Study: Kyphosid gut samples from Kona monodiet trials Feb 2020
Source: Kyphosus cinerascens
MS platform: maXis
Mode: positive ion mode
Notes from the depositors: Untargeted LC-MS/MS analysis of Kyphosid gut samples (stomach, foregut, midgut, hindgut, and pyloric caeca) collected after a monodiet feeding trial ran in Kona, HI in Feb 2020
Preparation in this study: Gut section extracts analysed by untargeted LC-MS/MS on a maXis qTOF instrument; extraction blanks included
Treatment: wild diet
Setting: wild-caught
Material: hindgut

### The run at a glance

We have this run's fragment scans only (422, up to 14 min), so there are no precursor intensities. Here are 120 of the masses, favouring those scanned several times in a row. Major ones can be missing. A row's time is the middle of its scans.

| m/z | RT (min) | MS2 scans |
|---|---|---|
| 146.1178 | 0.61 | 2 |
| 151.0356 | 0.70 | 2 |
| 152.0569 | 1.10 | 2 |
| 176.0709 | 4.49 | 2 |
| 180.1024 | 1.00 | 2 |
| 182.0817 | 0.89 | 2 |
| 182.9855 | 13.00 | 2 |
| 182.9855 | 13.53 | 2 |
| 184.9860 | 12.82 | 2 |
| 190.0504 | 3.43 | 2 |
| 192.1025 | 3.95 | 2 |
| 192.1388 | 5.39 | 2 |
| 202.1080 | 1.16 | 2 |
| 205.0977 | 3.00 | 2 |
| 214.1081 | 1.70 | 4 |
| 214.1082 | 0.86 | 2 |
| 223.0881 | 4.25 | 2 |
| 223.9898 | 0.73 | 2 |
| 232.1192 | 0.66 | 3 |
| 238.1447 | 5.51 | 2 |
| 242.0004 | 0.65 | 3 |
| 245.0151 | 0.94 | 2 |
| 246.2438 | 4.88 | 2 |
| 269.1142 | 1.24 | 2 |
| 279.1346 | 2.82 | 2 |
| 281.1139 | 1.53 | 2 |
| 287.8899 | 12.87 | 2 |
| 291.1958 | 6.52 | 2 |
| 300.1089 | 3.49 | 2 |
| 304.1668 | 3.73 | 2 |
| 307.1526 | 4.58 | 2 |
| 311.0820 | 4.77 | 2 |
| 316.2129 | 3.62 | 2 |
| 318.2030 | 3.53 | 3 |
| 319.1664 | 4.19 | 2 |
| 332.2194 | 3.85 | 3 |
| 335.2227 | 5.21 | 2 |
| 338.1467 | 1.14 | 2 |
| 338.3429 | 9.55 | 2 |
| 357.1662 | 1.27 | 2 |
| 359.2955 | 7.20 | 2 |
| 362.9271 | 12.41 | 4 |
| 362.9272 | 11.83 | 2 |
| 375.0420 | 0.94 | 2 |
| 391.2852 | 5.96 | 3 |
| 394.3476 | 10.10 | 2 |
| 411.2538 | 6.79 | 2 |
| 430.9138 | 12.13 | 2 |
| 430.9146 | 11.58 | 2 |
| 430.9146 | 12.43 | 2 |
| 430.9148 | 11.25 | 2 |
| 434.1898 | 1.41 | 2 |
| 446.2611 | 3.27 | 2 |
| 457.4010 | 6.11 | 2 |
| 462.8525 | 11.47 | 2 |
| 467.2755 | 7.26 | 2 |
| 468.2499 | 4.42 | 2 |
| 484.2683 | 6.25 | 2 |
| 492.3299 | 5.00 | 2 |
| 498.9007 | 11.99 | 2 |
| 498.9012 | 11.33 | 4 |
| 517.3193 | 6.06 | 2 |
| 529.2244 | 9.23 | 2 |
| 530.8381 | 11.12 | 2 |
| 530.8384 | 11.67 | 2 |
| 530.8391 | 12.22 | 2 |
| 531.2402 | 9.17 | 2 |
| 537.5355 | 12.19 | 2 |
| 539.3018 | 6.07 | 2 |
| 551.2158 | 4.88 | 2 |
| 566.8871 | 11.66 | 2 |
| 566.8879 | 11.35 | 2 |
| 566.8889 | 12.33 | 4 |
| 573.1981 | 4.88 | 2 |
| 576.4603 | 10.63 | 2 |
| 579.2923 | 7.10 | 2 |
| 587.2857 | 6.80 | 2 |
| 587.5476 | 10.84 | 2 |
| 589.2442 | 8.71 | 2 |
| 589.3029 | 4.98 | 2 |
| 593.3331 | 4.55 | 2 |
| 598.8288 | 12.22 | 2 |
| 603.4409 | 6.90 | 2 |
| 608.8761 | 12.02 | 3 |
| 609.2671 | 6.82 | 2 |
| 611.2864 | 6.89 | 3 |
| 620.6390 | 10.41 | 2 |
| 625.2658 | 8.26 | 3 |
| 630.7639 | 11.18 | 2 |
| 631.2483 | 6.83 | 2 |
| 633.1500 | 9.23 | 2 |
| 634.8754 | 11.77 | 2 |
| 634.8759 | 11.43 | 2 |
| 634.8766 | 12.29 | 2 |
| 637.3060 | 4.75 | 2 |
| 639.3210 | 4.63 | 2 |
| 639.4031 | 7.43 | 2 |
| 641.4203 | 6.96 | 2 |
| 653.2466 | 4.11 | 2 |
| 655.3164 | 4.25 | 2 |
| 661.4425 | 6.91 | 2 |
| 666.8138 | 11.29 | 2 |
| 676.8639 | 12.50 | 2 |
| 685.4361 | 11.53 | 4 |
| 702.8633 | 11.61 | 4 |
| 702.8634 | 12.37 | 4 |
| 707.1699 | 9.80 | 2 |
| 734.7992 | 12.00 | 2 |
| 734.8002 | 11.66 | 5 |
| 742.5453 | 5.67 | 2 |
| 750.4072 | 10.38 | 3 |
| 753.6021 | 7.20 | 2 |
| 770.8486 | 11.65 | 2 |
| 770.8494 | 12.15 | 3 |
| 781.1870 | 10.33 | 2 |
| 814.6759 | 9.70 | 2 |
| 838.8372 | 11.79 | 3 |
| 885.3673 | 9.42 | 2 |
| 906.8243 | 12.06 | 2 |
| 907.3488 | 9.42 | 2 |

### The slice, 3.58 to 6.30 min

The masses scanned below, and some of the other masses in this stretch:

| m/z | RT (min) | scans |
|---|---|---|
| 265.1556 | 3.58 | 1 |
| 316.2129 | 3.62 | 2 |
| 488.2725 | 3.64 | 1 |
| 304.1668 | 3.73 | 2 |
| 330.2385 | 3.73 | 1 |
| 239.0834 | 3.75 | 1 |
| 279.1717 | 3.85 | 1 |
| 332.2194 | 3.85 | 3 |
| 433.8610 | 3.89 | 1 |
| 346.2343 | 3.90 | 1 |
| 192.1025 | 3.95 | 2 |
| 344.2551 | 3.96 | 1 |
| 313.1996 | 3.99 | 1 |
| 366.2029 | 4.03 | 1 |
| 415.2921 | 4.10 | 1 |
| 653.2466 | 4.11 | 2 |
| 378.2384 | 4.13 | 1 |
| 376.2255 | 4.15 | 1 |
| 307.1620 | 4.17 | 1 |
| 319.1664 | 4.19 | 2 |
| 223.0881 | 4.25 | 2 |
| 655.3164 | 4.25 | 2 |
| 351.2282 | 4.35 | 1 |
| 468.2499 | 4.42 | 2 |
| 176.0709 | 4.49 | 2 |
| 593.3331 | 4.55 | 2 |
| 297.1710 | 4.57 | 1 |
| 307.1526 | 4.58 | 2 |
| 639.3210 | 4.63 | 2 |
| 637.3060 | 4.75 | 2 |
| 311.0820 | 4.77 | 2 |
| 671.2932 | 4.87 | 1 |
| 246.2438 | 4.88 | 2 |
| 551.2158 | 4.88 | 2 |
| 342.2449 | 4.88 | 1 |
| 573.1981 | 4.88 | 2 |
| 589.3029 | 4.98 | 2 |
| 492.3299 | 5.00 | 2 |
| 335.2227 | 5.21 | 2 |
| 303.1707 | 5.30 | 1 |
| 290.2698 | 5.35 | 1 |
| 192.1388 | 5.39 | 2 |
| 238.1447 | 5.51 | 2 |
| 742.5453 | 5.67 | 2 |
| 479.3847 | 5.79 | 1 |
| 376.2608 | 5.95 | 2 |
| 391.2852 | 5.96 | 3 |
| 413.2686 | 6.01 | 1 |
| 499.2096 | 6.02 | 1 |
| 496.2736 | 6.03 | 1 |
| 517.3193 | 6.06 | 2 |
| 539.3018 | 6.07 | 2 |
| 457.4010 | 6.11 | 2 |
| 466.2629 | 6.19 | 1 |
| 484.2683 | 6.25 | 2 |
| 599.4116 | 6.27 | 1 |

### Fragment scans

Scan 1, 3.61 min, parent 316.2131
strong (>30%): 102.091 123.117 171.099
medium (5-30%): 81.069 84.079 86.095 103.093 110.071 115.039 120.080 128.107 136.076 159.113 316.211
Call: Ion C16H30NO5+, likely [M+H]+ of C16H29NO5; structure open. A better scan would help confirm this.
Fragment ions: 316.211 = precursor | 136.076 = C8H10NO+ | 128.107 = C7H14NO+ | 123.117 = C9H15+ | 120.080 = C8H10N+ | 115.039 = C5H7O3+ | 102.091 = C5H12NO+ | 86.095 = C5H12N+ | 81.069 = C6H9+
Candidates for C16H29NO5 [M+H]+, with the chance of each: 0.09 COC(=O)CCC(=O)OCCN1C(C)(C)CC(O)CC1(C)C | 0.03 CC1(C)CC(OC(=O)CCCC(=O)O)CC(C)(C)N1CCO (in silico) | 0.88 not listed

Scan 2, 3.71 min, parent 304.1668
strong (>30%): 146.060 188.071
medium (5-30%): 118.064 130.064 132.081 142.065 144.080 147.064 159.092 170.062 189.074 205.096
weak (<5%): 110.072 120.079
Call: Tentatively Val-trp, CC(C)C(N)C(=O)NC(Cc1c[nH]c2ccccc12)C(=O)O or a related isomer (C16H21N3O3, [M+H]+). Likely class: Carboxylic acids and derivatives.
Fragment ions: 205.096 = C11H13N2O2+ (C5H9NO lost) | 188.071 = C11H10NO2+ | 159.092 = C10H11N2+ | 146.060 = C9H8NO+ | 144.080 = C10H10N+ | 142.065 = C10H8N+ | 132.081 = C9H10N+ | 130.064 = C9H8N+ | 118.064 = C8H8N+

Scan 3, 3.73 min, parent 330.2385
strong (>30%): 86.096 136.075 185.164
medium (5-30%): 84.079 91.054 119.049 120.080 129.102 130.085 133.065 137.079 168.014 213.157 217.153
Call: Tentatively Ile-Val-Val, CCC(C)C(N)C(=O)NC(C(=O)NC(C(=O)O)C(C)C)C(C)C or a related isomer (C16H31N3O4, [M+H]+).
Fragment ions: 185.164 = C10H21N2O+ | 136.075 = C8H10NO+ | 133.065 = C9H9O+ | 130.085 = C6H12NO2+ | 129.102 = C6H13N2O+ | 120.080 = C8H10N+ | 119.049 = C8H7O+ | 91.054 = C7H7+ | 86.096 = C5H12N+
Candidates for C16H31N3O4 [M+H]+, with the chance of each: 0.17 Ile-Val-Val, CCC(C)C(N)C(=O)NC(C(=O)NC(C(=O)O)C(C)C)C(C)C | 0.09 Leu-Val-Val, CC(C)CC(N)C(=O)NC(C(=O)NC(C(=O)O)C(C)C)C(C)C | 0.03 Val-Leu-Val, CC(C)CC(NC(=O)C(N)C(C)C)C(=O)NC(C(=O)O)C(C)C | 0.71 not listed

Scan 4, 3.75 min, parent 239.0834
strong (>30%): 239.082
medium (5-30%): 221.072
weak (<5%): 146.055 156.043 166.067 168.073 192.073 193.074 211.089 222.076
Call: Best ion formula, uncertain: C14H11N2O2+. The call may need more than this one scan.

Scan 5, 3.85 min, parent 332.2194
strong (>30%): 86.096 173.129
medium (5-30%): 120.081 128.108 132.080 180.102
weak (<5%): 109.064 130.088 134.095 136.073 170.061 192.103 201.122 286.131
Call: Ion C15H30N3O5+, likely [M+H]+ of C15H29N3O5; structure open.
Fragment ions: 180.102 = C10H14NO2+ | 173.129 = C8H17N2O2+ | 134.095 = C9H12N+ | 132.080 = C9H10N+ | 120.081 = C8H10N+ | 86.096 = C5H12N+
Candidates for C15H29N3O5 [M+H]+, with the chance of each: 0.08 Ser-Leu-Leu, CC(C)CC(NC(=O)C(CC(C)C)NC(=O)C(N)CO)C(=O)O | 0.05 Ser-Leu-Ile, CCC(C)C(NC(=O)C(CC(C)C)NC(=O)C(N)CO)C(=O)O | 0.05 Ser-Ile-Ile, CCC(C)C(NC(=O)C(NC(=O)C(N)CO)C(C)CC)C(=O)O | 0.04 Ser-Ile-Leu, CCC(C)C(NC(=O)C(N)CO)C(=O)NC(CC(C)C)C(=O)O | 0.78 not listed

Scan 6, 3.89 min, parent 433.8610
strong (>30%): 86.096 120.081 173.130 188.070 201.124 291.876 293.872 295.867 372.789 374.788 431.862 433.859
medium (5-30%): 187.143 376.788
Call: Reads as inorganic or metal-containing ion.

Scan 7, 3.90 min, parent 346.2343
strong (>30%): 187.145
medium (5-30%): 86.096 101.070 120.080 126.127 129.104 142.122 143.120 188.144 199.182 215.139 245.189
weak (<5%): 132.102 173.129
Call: Ion C16H32N3O5+, likely [M+H]+ of C16H31N3O5; structure open. Likely class: Polypeptides.
Fragment ions: 215.139 = C10H19N2O3+ | 188.144 = C13H18N+ | 187.145 = C9H19N2O2+ | 142.122 = C8H16NO+ | 132.102 = C6H14NO2+ | 126.127 = C8H16N+ | 120.080 = C8H10N+ | 86.096 = C5H12N+
Candidates for C16H31N3O5 [M+H]+, with the chance of each: 0.10 Thr-Ile-Leu, CCC(C)C(NC(=O)C(N)C(C)O)C(=O)NC(CC(C)C)C(=O)O | 0.08 Thr-Ile-Ile, CCC(C)C(NC(=O)C(NC(=O)C(N)C(C)O)C(C)CC)C(=O)O | 0.05 Thr-Leu-Ile, CCC(C)C(NC(=O)C(CC(C)C)NC(=O)C(N)C(C)O)C(=O)O | 0.04 Thr-Leu-Leu, CC(C)CC(NC(=O)C(CC(C)C)NC(=O)C(N)C(C)O)C(=O)O | 0.73 not listed

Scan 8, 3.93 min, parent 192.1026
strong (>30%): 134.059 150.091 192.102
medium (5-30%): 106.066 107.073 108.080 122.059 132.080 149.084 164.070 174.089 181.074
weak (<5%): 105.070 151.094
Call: The ion is C11H14NO2+.
Fragment ions: 192.102 = precursor | 164.070 = C9H10NO2+ (C2H4 lost) | 150.091 = C9H12NO+ (C2H2O lost) | 149.084 = C9H11NO+• | 134.059 = C8H8NO+ (C3H6O lost) | 132.080 = C9H10N+ (C2H4O2 lost) | 108.080 = C7H10N+ (C4H4O2 lost) | 107.073 = C7H9N+• | 106.066 = C7H8N+ (C4H6O2 lost) | 105.070 = C8H9+ (C3H5NO2 lost)

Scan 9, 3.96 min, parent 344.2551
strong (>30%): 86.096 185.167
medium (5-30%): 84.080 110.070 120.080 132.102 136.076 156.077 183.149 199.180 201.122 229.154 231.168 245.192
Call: Tentatively Leu-Val-Ile, CCC(C)C(NC(=O)C(NC(=O)C(N)CC(C)C)C(C)C)C(=O)O or a related isomer (C17H33N3O4, [M+H]+).
Fragment ions: 229.154 = C11H21N2O3+ | 199.180 = C11H23N2O+ | 183.149 = C10H19N2O+ | 156.077 = C6H10N3O2+ | 136.076 = C8H10NO+ | 132.102 = C6H14NO2+ | 120.080 = C8H10N+ | 110.070 = C5H8N3+ | 86.096 = C5H12N+ | 84.080 = C5H10N+

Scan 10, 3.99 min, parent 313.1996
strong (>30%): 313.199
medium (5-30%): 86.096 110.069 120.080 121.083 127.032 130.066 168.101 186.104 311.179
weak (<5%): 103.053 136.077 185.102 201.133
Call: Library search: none. No formula scored well. By mass alone: 86.096 C5H12N+.

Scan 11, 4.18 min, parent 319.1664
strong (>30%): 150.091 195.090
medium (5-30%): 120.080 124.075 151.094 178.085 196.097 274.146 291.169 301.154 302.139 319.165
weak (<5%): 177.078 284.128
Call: The ion is C17H23N2O4+.
Fragment ions: 319.165 = precursor | 302.139 = C17H20NO4+ (NH3 lost) | 301.154 = C17H21N2O3+ (H2O lost) | 291.169 = C16H23N2O3+ (CO lost) | 284.128 = C17H18NO3+ (H2O + NH3 lost) | 196.097 = C10H14NO3+ | 195.090 = C10H13NO3+• | 178.085 = C10H12NO2+ | 150.091 = C9H12NO+ | 124.075 = C7H10NO+ | 120.080 = C8H10N+

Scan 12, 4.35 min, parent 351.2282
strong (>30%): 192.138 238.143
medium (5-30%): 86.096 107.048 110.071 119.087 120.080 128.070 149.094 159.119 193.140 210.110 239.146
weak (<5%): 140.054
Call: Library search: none. Tentative formulas, best first: C19H31N2O4+, score 0.24. By mass alone: 110.071 C5H8N3+.

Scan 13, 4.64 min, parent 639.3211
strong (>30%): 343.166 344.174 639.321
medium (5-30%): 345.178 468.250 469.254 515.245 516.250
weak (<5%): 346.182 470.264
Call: Ion C35H40FN8O3+; neutral C35H39FN8O3, RDBE 20; structure open.
Fragment ions: 639.321 = precursor | 470.264 = C27H32N7O+

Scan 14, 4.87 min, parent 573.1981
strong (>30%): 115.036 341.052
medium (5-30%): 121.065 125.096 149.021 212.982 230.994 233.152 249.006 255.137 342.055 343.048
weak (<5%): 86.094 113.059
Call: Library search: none. No formula scored well. By mass alone: 125.096 C8H13O+, 121.065 C8H9O+.

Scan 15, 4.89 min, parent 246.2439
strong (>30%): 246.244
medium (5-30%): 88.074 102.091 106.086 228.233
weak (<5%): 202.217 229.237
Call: The ion is C14H32NO2+. Likely class: Fatty Acyls.
Fragment ions: 246.244 = precursor | 228.233 = C14H30NO+ (H2O lost) | 202.217 = C12H28NO+ (C2H4O lost)

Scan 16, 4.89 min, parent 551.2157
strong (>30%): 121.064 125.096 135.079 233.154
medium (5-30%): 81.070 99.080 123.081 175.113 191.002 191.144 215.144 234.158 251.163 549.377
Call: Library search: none. No formula scored well. By mass alone: 125.096 C8H13O+, 123.081 C8H11O+, 81.070 C6H9+.

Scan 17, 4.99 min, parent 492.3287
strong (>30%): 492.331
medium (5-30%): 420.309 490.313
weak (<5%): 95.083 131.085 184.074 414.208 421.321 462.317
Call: Best ion formula, uncertain: C26H47NNaO6+. A better scan would help confirm this.
Fragment ions: 492.331 = precursor | 462.317 = C25H45NNaO5+ (CH2O lost) | 131.085 = C10H11+

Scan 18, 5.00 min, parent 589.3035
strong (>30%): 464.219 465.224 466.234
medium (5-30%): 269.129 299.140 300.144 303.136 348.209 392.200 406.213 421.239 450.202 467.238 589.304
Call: Ion C33H41N4O6+, likely [M+H]+ of C33H40N4O6; structure open. Likely class: Tetrapyrroles and derivatives.
Fragment ions: 589.304 = precursor | 466.234 = C26H32N3O5+ | 465.224 = C26H31N3O5+• | 450.202 = C25H28N3O5+ | 421.239 = C28H29N4+ | 392.200 = C28H26NO+ | 299.140 = C17H19N2O3+ | 269.129 = C16H17N2O2+
Candidates for C33H40N4O6 [M+H]+, with the chance of each: 0.12 CC=C1C(=CC2=NC(=Cc3[nH]c(CC4NC(=O)C(CC)=C4C)c(C)c3CCC(=O)O)C(CCC(=O)O)=C2C)NC(=O)C1C (in silico) | 0.88 not listed

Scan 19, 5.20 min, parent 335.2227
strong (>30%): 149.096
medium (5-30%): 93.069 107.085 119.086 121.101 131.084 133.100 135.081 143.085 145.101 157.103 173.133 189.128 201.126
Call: The ion is C20H31O4+.
Fragment ions: 201.126 = C14H17O+ | 189.128 = C13H17O+ | 173.133 = C13H17+ | 149.096 = C10H13O+ | 145.101 = C11H13+ | 143.085 = C11H11+ | 135.081 = C9H11O+ | 133.100 = C10H13+ | 121.101 = C9H13+ | 119.086 = C9H11+ | 107.085 = C8H11+ | 93.069 = C7H9+

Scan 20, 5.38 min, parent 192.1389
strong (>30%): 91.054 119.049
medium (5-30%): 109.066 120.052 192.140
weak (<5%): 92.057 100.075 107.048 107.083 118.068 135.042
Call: The ion is C12H18NO+. Likely class: Benzene and substituted derivatives.
Fragment ions: 192.140 = precursor | 119.049 = C8H7O+ (C4H11N lost) | 109.066 = C7H9O+ (C5H9N lost) | 107.048 = C7H7O+ (C5H11N lost) | 91.054 = C7H7+

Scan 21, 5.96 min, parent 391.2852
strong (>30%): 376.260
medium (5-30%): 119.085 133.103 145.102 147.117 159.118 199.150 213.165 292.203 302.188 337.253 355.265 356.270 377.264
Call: The ion is C24H39O4+. Likely class: Steroids and steroid derivatives.
Fragment ions: 376.260 = C23H36O4+• | 337.253 = C24H33O+ (3 H2O lost) | 302.188 = C19H26O3+• | 147.117 = C11H15+ | 119.085 = C9H11+
Candidates, with the chance of each: 0.28 Apocholic acid, CC(CCC(=O)O)C1CCC2=C3CCC4CC(O)CCC4(C)C3CC(O)C21C as [M+H]+ | 0.04 Muricholic acid, CC(CCC(=O)O)C1CCC2C3C(O)C(O)C4CC(O)CCC4(C)C3CCC12C as [M+H-H2O]+ | 0.03 CC(CCC(=O)O)C1CCC2C3CC(=O)C4CC(O)CCC4(C)C3CCC12C as [M+H]+ | 0.65 not listed

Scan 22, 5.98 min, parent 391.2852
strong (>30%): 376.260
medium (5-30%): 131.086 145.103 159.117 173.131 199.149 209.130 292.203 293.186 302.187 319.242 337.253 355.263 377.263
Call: The ion is C24H39O4+. Likely class: Steroids and steroid derivatives.
Fragment ions: 376.260 = C23H36O4+• | 355.263 = C24H35O2+ (2 H2O lost) | 337.253 = C24H33O+ (3 H2O lost) | 319.242 = C24H31+ | 302.187 = C19H26O3+• | 292.203 = C18H28O3+• | 199.149 = C15H19+ | 173.131 = C13H17+ | 159.117 = C12H15+ | 131.086 = C10H11+
Candidates, with the chance of each: 0.28 Apocholic acid, CC(CCC(=O)O)C1CCC2=C3CCC4CC(O)CCC4(C)C3CC(O)C21C as [M+H]+ | 0.04 Muricholic acid, CC(CCC(=O)O)C1CCC2C3C(O)C(O)C4CC(O)CCC4(C)C3CCC12C as [M+H-H2O]+ | 0.03 CC(CCC(=O)O)C1CCC2C3CC(=O)C4CC(O)CCC4(C)C3CCC12C as [M+H]+ | 0.65 not listed

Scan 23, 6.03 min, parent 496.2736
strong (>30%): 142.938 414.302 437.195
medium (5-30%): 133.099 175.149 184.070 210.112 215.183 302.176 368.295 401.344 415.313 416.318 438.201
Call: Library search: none. No formula scored well.

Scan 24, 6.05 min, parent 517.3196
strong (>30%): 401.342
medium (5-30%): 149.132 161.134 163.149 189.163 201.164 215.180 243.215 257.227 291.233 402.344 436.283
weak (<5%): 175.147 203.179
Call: Ion C27H49O7S+, likely [M+H]+ of C27H48O7S; structure open.

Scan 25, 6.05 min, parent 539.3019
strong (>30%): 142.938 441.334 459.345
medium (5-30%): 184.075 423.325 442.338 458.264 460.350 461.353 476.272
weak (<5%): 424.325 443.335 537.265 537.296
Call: Elutes with scan 24, and together they fit one molecule, C27H48O7S, as [M+H]+ there and [M+Na]+ here. So this ion is probably C27H48NaO7S+.
Fragment ions: 459.345 = C27H48NaO4+ (SO3 lost) | 441.334 = C27H46NaO3+ (H2O4S lost) | 423.325 = C24H48NaO2S+

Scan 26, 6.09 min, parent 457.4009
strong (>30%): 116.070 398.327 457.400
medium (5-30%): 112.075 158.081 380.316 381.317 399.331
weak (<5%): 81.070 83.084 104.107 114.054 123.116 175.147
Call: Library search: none. Tentative formulas, best first: C26H53N2O4+, score 0.82. If right, neutral C26H52N2O4, [M+H]+. Under C26H53N2O4+: peaks explained: 398.327 C23H44NO4+, 380.316 C23H42NO3+, 175.147 C13H19+, 158.081 C7H12NO3+, 123.116 C9H15+, 116.070 C5H10NO2+, 114.054 C5H8NO2+, 112.075 C6H10NO+, 104.107 C5H14NO+, 81.070 C6H9+. Mass differences fit C3H9N to 398.327.

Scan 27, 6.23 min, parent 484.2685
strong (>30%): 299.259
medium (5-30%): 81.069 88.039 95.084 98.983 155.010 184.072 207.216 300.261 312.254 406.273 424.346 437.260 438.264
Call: A weak lead: LPS 15:0, C21H42NO9P, [M+H]+.
Fragment ions: 312.254 = C18H34NO3+ | 299.259 = C18H35O3+ | 184.072 = C5H15NO4P+ | 155.010 = C3H8O5P+ | 88.039 = C3H6NO2+

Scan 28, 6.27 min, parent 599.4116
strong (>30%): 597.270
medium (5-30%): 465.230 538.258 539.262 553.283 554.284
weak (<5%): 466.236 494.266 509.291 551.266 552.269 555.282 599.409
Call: Best ion formula, uncertain: C40H55O4+. A better scan would help confirm this. Some main peaks are unassigned, so the spectrum may be mixed.

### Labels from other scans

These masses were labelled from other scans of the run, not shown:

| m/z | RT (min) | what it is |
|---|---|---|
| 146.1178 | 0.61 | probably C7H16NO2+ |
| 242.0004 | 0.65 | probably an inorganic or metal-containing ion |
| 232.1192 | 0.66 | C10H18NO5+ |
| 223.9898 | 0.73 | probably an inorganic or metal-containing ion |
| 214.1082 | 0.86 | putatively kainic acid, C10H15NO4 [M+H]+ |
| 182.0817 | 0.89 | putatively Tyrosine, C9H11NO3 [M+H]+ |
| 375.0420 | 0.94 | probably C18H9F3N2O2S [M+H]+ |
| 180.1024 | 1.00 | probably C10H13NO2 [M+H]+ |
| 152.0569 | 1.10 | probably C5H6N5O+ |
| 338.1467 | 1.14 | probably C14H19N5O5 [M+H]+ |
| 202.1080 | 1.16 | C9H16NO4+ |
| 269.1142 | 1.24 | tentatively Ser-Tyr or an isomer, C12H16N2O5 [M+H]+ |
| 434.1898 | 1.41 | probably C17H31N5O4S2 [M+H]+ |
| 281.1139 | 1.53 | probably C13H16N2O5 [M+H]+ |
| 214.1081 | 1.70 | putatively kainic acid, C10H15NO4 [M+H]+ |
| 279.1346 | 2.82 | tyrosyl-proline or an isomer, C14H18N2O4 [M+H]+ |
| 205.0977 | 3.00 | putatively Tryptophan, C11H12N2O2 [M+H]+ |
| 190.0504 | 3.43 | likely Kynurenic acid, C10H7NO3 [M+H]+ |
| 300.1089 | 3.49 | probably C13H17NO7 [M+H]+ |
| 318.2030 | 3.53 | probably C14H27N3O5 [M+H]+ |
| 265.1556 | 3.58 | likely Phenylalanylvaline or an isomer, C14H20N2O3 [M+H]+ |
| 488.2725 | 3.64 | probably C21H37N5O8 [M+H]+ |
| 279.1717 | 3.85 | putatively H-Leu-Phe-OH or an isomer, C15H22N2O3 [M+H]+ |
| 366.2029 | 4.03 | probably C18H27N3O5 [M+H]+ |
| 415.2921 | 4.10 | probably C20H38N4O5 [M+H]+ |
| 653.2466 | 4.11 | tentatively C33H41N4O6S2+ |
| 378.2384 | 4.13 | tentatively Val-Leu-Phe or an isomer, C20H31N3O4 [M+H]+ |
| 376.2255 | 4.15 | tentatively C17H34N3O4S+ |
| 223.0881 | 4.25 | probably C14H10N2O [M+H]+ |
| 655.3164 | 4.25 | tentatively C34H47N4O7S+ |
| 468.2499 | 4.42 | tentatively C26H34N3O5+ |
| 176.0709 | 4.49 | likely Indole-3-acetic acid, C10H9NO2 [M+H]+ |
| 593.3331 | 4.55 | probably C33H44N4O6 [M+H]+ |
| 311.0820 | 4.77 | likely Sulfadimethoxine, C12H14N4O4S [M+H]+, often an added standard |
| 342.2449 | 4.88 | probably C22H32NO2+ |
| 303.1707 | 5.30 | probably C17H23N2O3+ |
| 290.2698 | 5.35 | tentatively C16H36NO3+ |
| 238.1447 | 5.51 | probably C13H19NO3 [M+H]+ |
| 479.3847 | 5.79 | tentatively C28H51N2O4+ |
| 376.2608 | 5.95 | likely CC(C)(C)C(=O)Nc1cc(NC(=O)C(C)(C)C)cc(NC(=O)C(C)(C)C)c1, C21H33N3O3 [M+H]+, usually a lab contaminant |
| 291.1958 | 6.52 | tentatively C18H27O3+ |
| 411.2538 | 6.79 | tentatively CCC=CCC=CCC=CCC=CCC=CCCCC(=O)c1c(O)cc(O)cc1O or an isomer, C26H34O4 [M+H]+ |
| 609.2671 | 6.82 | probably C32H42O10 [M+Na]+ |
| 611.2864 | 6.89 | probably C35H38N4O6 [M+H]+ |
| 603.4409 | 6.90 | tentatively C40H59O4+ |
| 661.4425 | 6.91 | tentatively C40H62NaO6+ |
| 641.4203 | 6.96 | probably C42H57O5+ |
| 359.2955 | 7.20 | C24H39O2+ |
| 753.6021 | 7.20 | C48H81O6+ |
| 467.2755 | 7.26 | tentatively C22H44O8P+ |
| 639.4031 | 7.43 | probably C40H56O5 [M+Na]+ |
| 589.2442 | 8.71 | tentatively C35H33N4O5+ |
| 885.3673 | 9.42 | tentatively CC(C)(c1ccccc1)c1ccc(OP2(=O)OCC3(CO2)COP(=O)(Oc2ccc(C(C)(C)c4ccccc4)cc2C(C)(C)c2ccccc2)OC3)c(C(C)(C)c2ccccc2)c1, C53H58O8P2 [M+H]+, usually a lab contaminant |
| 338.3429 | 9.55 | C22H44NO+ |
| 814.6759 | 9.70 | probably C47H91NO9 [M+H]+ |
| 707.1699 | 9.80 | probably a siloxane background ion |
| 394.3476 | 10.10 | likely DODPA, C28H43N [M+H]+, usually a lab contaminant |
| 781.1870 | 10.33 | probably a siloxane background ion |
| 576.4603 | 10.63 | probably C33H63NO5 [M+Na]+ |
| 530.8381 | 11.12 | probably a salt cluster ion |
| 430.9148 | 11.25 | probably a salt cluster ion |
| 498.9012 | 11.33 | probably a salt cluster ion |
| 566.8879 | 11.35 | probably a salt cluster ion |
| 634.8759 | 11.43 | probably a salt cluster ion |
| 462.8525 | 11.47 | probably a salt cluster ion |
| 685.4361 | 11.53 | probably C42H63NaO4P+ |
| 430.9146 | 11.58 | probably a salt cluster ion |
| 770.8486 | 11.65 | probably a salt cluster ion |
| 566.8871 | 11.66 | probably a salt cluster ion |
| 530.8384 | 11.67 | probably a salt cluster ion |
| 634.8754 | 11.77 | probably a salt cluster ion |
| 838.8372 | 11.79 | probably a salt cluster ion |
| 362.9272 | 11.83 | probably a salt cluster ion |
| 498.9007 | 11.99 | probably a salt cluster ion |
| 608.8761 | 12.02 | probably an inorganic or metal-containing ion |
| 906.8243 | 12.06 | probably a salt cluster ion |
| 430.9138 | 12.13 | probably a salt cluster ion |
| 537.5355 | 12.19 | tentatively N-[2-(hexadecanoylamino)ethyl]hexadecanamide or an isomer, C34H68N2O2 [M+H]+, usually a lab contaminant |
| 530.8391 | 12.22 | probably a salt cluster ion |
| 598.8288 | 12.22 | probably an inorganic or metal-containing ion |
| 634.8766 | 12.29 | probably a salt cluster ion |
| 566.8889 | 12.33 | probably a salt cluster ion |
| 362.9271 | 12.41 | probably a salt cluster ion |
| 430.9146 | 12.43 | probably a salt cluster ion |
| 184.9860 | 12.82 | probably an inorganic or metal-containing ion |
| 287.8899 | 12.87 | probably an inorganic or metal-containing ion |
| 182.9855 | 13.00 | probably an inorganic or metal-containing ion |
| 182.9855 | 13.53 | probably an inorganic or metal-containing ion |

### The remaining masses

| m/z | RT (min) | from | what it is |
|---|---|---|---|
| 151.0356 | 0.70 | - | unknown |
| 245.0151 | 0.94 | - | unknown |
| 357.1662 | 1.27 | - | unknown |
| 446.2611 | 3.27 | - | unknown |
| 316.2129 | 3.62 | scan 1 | probably C16H29NO5 [M+H]+ |
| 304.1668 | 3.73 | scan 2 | tentatively Val-trp or an isomer, C16H21N3O3 [M+H]+ |
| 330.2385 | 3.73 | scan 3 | tentatively Ile-Val-Val or an isomer, C16H31N3O4 [M+H]+ |
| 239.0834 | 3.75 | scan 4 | tentatively C14H11N2O2+ |
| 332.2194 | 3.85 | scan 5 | probably C15H29N3O5 [M+H]+ |
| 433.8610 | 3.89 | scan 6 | probably an inorganic or metal-containing ion |
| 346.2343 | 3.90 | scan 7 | probably C16H31N3O5 [M+H]+ |
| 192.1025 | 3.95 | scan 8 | C11H14NO2+ |
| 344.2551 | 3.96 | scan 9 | tentatively Leu-Val-Ile or an isomer, C17H33N3O4 [M+H]+ |
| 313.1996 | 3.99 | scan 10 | unknown |
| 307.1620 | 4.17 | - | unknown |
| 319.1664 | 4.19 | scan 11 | C17H23N2O4+ |
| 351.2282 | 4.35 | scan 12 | unknown |
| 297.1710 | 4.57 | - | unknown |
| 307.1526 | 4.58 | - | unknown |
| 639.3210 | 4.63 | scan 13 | C35H40FN8O3+ |
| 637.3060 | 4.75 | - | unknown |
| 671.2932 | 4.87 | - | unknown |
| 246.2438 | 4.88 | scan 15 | C14H32NO2+ |
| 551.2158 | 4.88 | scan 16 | unknown |
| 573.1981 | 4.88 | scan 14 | unknown |
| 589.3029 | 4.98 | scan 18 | probably C33H40N4O6 [M+H]+ |
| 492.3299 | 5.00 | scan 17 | tentatively C26H47NNaO6+ |
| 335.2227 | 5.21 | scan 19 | C20H31O4+ |
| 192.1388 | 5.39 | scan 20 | C12H18NO+ |
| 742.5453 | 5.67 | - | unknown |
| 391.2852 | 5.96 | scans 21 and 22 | C24H39O4+ |
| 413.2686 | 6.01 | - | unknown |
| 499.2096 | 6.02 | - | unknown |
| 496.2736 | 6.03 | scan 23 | unknown |
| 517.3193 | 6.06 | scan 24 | probably C27H48O7S [M+H]+ |
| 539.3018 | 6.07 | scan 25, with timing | probably [M+Na]+ of the molecule that gives 517.3193 (C27H48O7S) |
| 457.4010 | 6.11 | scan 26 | unknown |
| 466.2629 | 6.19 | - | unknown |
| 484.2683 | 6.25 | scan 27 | tentatively LPS 15:0, C21H42NO9P [M+H]+ |
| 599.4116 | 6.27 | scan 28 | tentatively C40H55O4+ (the spectrum may be mixed) |
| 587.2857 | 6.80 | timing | probably [M+H]+ of the molecule that gives 609.2671 (C32H42O10) |
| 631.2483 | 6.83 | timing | probably [M+2Na-H]+ of the molecule that gives 609.2671 (C32H42O10) |
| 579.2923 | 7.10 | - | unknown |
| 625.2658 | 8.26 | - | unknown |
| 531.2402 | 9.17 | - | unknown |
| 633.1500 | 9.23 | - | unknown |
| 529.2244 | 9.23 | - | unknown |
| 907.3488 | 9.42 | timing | probably [M+Na]+ of the molecule that gives 885.3673 (C53H58O8P2), usually a lab contaminant |
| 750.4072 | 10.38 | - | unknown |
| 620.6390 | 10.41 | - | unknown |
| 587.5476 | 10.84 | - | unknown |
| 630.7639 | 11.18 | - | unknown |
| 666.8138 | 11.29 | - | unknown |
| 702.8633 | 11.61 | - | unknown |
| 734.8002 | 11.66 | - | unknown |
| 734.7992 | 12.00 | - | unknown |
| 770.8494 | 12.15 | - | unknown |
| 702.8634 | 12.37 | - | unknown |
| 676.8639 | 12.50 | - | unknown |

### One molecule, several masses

- At 6.06 min, 2 masses probably come from one molecule, C27H48O7S: 517.3193 [M+H]+ and 539.3018 [M+Na]+.
- At 6.82 min, 3 masses probably come from one molecule, C32H42O10: 609.2671 [M+Na]+, 587.2857 [M+H]+ and 631.2483 [M+2Na-H]+.
- At 9.42 min, 2 masses probably come from one molecule, tentatively CC(C)(c1ccccc1)c1ccc(OP2(=O)OCC3(CO2)COP(=O)(Oc2ccc(C(C)(C)c4ccccc4)cc2C(C)(C)c2ccccc2)OC3)c(C(C)(C)c2ccccc2)c1 (C53H58O8P2), usually a lab contaminant: 885.3673 [M+H]+ and 907.3488 [M+Na]+.